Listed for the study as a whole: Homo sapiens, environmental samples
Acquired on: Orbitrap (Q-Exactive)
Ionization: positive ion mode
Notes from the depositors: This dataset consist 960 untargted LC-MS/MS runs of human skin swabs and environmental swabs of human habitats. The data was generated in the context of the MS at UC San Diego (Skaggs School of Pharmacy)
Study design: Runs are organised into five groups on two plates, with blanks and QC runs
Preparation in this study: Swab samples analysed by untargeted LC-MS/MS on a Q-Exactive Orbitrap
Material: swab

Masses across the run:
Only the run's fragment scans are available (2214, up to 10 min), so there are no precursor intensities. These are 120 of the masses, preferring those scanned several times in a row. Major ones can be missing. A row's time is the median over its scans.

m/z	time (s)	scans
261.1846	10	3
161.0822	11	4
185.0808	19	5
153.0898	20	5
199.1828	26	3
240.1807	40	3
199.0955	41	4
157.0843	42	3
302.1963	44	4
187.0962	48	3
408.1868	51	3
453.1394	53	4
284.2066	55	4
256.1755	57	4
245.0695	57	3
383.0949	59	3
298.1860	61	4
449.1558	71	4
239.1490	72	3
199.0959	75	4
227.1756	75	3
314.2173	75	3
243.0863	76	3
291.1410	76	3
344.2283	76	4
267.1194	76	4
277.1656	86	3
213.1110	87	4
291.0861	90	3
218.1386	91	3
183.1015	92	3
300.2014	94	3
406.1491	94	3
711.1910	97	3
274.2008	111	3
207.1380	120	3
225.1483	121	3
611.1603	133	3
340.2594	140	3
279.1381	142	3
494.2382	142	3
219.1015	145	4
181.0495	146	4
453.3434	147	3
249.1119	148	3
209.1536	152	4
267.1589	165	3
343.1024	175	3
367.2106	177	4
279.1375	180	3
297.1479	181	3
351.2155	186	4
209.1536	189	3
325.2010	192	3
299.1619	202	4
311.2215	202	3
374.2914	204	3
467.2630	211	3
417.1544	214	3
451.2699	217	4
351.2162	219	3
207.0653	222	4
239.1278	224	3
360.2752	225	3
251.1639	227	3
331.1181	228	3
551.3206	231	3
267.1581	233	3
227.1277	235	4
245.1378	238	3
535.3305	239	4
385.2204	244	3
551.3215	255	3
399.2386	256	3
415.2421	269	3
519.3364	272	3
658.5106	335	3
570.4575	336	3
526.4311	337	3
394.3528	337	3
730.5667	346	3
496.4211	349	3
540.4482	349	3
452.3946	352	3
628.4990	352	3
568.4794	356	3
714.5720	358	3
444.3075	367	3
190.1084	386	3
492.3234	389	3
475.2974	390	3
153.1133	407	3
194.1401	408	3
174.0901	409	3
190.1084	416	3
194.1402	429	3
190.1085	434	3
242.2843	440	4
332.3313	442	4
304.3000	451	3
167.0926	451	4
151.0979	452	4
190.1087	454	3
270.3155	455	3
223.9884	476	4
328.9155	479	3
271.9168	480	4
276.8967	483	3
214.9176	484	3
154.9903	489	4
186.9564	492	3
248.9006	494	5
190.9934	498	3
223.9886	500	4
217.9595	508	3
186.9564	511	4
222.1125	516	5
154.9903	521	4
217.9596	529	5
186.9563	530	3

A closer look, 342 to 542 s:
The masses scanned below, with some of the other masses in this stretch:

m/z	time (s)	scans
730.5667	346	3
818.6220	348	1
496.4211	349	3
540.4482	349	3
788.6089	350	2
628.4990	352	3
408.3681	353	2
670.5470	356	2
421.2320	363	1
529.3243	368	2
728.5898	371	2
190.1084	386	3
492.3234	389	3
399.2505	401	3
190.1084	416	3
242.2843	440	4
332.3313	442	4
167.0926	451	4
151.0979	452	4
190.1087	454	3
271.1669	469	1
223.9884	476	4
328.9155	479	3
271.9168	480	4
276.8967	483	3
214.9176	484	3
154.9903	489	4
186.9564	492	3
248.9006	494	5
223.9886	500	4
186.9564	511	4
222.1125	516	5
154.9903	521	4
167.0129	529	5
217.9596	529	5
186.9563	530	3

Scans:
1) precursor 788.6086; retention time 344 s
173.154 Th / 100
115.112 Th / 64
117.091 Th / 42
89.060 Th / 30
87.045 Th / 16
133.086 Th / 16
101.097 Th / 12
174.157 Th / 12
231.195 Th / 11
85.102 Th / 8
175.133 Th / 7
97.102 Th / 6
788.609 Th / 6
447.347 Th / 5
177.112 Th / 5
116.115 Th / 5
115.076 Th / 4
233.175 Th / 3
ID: Tentatively CCCCCCCCCCCCCCCCOCCOCCOCCOCCOCCOCCOCCOCCOCCOCCOCCOCCO or a related isomer (C40H82O13, [M+NH4]+). This scan alone may not settle the call.
Structure candidates for C40H82O13 [M+NH4]+, most likely first:
- CCCCCCCCCCCCCCCCOCCOCCOCCOCCOCCOCCOCCOCCOCCOCCOCCOCCO: 0.31
- CCCCCCCCC(CCCCCC)COCCOCCOCCOCCOCCOCCOCCOCCOCCOCCOCCOCCO: 0.04
- CCCCCCCCCCCCC(CC)COCCOCCOCCOCCOCCOCCOCCOCCOCCOCCOCCOCCO: 0.03
- none of these: 0.62
Peak formulas, by exact mass:
- m/z 788.609 precursor
- m/z 231.195 C13H27O3+
- m/z 177.112 C8H17O4+
- m/z 175.133 C9H19O3+
- m/z 173.154 C10H21O2+
- m/z 133.086 C6H13O3+
- m/z 117.091 C6H13O2+
- m/z 115.112 C7H15O+
- m/z 115.076 C6H11O2+
- m/z 101.097 C6H13O+
- m/z 97.102 C7H13+
- m/z 89.060 C4H9O2+
- m/z 87.045 C4H7O2+
- m/z 85.102 C6H13+

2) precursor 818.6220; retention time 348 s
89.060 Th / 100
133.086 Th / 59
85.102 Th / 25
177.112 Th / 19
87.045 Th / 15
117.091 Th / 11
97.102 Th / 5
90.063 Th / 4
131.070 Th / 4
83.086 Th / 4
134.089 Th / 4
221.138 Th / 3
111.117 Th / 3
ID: Tentatively CCCCCCCCCCCCCCCOCCOCCOCCOCCOCCOCCOCCOCCOCCOCCOCCOCCOCCO or a related isomer (C41H84O14, [M+NH4]+).
Peak formulas, by exact mass:
- m/z 177.112 C8H17O4+
- m/z 133.086 C6H13O3+
- m/z 131.070 C6H11O3+
- m/z 117.091 C6H13O2+
- m/z 97.102 C7H13+
- m/z 89.060 C4H9O2+
- m/z 87.045 C4H7O2+
- m/z 85.102 C6H13+

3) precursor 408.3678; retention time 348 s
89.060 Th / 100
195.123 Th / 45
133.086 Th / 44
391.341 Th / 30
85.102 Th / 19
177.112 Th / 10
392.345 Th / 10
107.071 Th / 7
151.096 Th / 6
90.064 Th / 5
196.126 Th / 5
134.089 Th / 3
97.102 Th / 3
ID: Tentatively 2-[2-[2-(2-tetradecoxyethoxy)ethoxy]ethoxy]ethanol, CCCCCCCCCCCCCCOCCOCCOCCOCCO or a related isomer (C22H46O5, [M+NH4]+). Likely class: Organooxygen compounds.
Peak formulas, by exact mass:
- m/z 391.341 C22H47O5+
- m/z 195.123 C8H19O5+
- m/z 151.096 C6H15O4+
- m/z 107.071 C4H11O3+
- m/z 85.102 C6H13+

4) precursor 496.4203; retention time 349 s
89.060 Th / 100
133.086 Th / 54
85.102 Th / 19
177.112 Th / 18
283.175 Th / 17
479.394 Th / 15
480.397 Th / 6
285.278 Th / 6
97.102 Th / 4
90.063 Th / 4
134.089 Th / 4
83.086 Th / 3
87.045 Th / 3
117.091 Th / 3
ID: Tentatively 3,6,9,12,15,18-Hexaoxadotriacontan-1-ol, CCCCCCCCCCCCCCOCCOCCOCCOCCOCCOCCO or a related isomer (C26H54O7, [M+NH4]+). Likely class: Organooxygen compounds.
Peak formulas, by exact mass:
- m/z 479.394 C26H55O7+
- m/z 283.175 C12H27O7+
- m/z 97.102 C7H13+
- m/z 85.102 C6H13+

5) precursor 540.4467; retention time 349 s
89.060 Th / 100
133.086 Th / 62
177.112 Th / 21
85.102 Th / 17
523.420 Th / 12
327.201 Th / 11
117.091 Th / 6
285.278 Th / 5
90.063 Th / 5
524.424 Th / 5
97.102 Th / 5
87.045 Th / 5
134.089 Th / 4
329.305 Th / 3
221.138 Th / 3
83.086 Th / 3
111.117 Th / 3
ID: Tentatively CCCCCCCCCCCCCCOCCOCCOCCOCCOCCOCCOCCO or a related isomer (C28H58O8, [M+NH4]+).
Peak formulas, by exact mass:
- m/z 523.420 C28H59O8+
- m/z 327.201 C14H31O8+
- m/z 285.278 C18H37O2+
- m/z 117.091 C6H13O2+
- m/z 97.102 C7H13+
- m/z 87.045 C4H7O2+
- m/z 85.102 C6H13+

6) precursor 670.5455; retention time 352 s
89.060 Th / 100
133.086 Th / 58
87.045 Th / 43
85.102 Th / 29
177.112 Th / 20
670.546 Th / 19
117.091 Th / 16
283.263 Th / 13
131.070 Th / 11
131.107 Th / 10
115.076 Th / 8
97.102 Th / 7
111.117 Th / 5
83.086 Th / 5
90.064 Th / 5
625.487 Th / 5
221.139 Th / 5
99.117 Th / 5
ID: Likely formula C35H72O10 ([M+NH4]+, ion C35H76NO10+). Likely class: Organooxygen compounds.
Structure candidates for C35H72O10 [M+NH4]+, most likely first:
- CCCCCCCCCCCCCCCCCOCCOCCOCCOCCOCCOCCOCCOCCOCCO: 0.43
- CCCCCCCCCCCCCCCOCCOCCOCCOCCOCCOCCOCCOCCOCCOCC: 0.05
- none of these: 0.52
Peak formulas, by exact mass:
- m/z 670.546 precursor
- m/z 625.487 C33H69O10+
- m/z 283.263 C18H35O2+
- m/z 131.107 C7H15O2+
- m/z 131.070 C6H11O3+
- m/z 117.091 C6H13O2+
- m/z 115.076 C6H11O2+
- m/z 111.117 C8H15+
- m/z 99.117 C7H15+
- m/z 97.102 C7H13+
- m/z 87.045 C4H7O2+
- m/z 85.102 C6H13+
- m/z 83.086 C6H11+

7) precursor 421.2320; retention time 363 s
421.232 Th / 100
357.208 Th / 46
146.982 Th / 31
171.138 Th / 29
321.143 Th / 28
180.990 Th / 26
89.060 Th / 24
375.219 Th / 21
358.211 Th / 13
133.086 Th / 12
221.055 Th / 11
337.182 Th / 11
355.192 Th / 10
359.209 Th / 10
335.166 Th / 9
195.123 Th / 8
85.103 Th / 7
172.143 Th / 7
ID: Tentative composition C18H39NaO7P+.

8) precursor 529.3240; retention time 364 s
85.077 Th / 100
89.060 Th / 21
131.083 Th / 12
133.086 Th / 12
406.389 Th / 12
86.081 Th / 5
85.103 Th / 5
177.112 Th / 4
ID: Tentative formulas, best first: C28H46N2NaO6+ 0.11. Small ions: 133.086 C6H13O3+, 89.060 C4H9O2+, 85.077 C4H9N2+. Often a marker: 89.060 (polyethylene glycol unit); isomers are possible.

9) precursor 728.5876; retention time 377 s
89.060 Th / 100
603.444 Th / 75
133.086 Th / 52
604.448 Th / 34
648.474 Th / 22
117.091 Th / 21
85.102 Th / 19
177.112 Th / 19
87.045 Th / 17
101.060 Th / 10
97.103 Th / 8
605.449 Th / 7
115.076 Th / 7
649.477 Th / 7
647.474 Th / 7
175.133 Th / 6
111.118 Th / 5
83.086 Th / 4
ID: Likely formula C38H78O11 ([M+NH4]+, ion C38H82NO11+).
Structure candidates for C38H78O11 [M+NH4]+, most likely first:
- CCCCCCCCCCCCCCCCCCOCCOCCOCCOCCOCCOCCOCCOCCOCCOCCO: 0.43
- CCCCCCCCCCCCCCCCOCC(C)OCC(C)OCCOCCOCCOCCOCCOCCOCCOCCO (in silico): 0.03
- none of these: 0.54
Peak formulas, by exact mass:
- m/z 175.133 C9H19O3+
- m/z 117.091 C6H13O2+
- m/z 115.076 C6H11O2+
- m/z 101.060 C5H9O2+
- m/z 87.045 C4H7O2+
- m/z 85.102 C6H13+
- m/z 83.086 C6H11+

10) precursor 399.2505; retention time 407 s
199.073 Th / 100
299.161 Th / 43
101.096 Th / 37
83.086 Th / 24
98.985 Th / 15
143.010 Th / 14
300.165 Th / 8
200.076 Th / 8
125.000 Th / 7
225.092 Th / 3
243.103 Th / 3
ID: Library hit: Tri(butoxyethyl)phosphate; C18H39O7P; [M+H]+; CCCCOCCOP(=O)(OCCOCCCC)OCCOCCCC. Belongs to Organic acids and derivatives / Organic phosphoric acids and derivatives.
Peak formulas, by exact mass:
- m/z 299.161 C12H28O6P+ (piece *OP(=O)(OCCOCCCC)OCCOCCCC)
- m/z 199.073 C6H16O5P+
- m/z 143.010 C2H8O5P+
- m/z 125.000 C2H6O4P+
- m/z 101.096 C6H13O+ (piece *CCOCCCC)
- m/z 98.985 H4O4P+
- m/z 83.086 C6H11+

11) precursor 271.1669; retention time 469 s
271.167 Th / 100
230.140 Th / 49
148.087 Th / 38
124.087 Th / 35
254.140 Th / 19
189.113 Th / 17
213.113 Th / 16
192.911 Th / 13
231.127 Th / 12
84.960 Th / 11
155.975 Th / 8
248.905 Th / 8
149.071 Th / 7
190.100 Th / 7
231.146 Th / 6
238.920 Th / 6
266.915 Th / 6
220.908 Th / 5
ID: The ion is C14H19N6+. Another ion of the same compound would help confirm this.
Peak formulas, by exact mass:
- m/z 271.167 precursor
- m/z 254.140 C14H16N5+
- m/z 230.140 C12H16N5+
- m/z 213.113 C12H13N4+
- m/z 189.113 C10H13N4+
- m/z 148.087 C8H10N3+
- m/z 124.087 C6H10N3+

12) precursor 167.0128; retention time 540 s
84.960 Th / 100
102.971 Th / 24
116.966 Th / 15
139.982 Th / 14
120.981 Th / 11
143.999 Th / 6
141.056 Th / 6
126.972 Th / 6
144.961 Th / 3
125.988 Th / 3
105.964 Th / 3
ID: Reads as inorganic or metal-containing ion.

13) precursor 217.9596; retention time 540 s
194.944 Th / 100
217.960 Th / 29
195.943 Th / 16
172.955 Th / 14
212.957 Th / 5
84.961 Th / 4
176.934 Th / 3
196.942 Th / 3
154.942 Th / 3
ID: Reads as inorganic or metal-containing ion.

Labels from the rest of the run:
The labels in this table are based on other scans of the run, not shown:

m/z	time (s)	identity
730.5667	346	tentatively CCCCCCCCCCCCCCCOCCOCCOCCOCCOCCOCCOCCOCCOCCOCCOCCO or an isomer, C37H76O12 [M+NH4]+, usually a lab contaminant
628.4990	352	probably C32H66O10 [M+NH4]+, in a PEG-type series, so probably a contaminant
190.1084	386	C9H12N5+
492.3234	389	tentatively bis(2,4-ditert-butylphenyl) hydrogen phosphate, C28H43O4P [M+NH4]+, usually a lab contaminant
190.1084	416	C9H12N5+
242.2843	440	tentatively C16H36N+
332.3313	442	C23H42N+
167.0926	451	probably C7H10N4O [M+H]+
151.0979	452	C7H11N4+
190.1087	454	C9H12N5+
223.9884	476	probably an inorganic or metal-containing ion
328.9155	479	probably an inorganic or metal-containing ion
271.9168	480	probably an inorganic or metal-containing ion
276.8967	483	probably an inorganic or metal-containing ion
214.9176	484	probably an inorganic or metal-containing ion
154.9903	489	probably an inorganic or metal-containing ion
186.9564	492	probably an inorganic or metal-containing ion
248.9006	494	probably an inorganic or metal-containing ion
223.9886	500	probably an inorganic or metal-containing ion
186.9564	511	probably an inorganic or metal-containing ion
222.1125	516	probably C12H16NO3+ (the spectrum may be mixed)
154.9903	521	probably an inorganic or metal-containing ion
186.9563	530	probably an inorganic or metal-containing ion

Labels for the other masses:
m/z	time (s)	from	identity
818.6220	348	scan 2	tentatively CCCCCCCCCCCCCCCOCCOCCOCCOCCOCCOCCOCCOCCOCCOCCOCCOCCOCCO or an isomer, C41H84O14 [M+NH4]+, usually a lab contaminant
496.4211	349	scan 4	tentatively 3,6,9,12,15,18-Hexaoxadotriacontan-1-ol or an isomer, C26H54O7 [M+NH4]+, usually a lab contaminant
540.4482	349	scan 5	tentatively CCCCCCCCCCCCCCOCCOCCOCCOCCOCCOCCOCCO or an isomer, C28H58O8 [M+NH4]+, usually a lab contaminant
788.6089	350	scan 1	tentatively CCCCCCCCCCCCCCCCOCCOCCOCCOCCOCCOCCOCCOCCOCCOCCOCCOCCO or an isomer, C40H82O13 [M+NH4]+, usually a lab contaminant
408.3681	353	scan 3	tentatively 2-[2-[2-(2-tetradecoxyethoxy)ethoxy]ethoxy]ethanol or an isomer, C22H46O5 [M+NH4]+, usually a lab contaminant
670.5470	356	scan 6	probably C35H72O10 [M+NH4]+, in a PEG-type series, so probably a contaminant
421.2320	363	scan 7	tentatively C18H39NaO7P+
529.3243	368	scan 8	unknown
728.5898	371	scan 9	probably C38H78O11 [M+NH4]+
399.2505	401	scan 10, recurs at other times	putatively Tri(butoxyethyl)phosphate, C18H39O7P [M+H]+, usually a lab contaminant (perhaps background, or a peak's tail)
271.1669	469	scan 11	probably C14H19N6+
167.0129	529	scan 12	probably an inorganic or metal-containing ion
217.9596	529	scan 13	probably an inorganic or metal-containing ion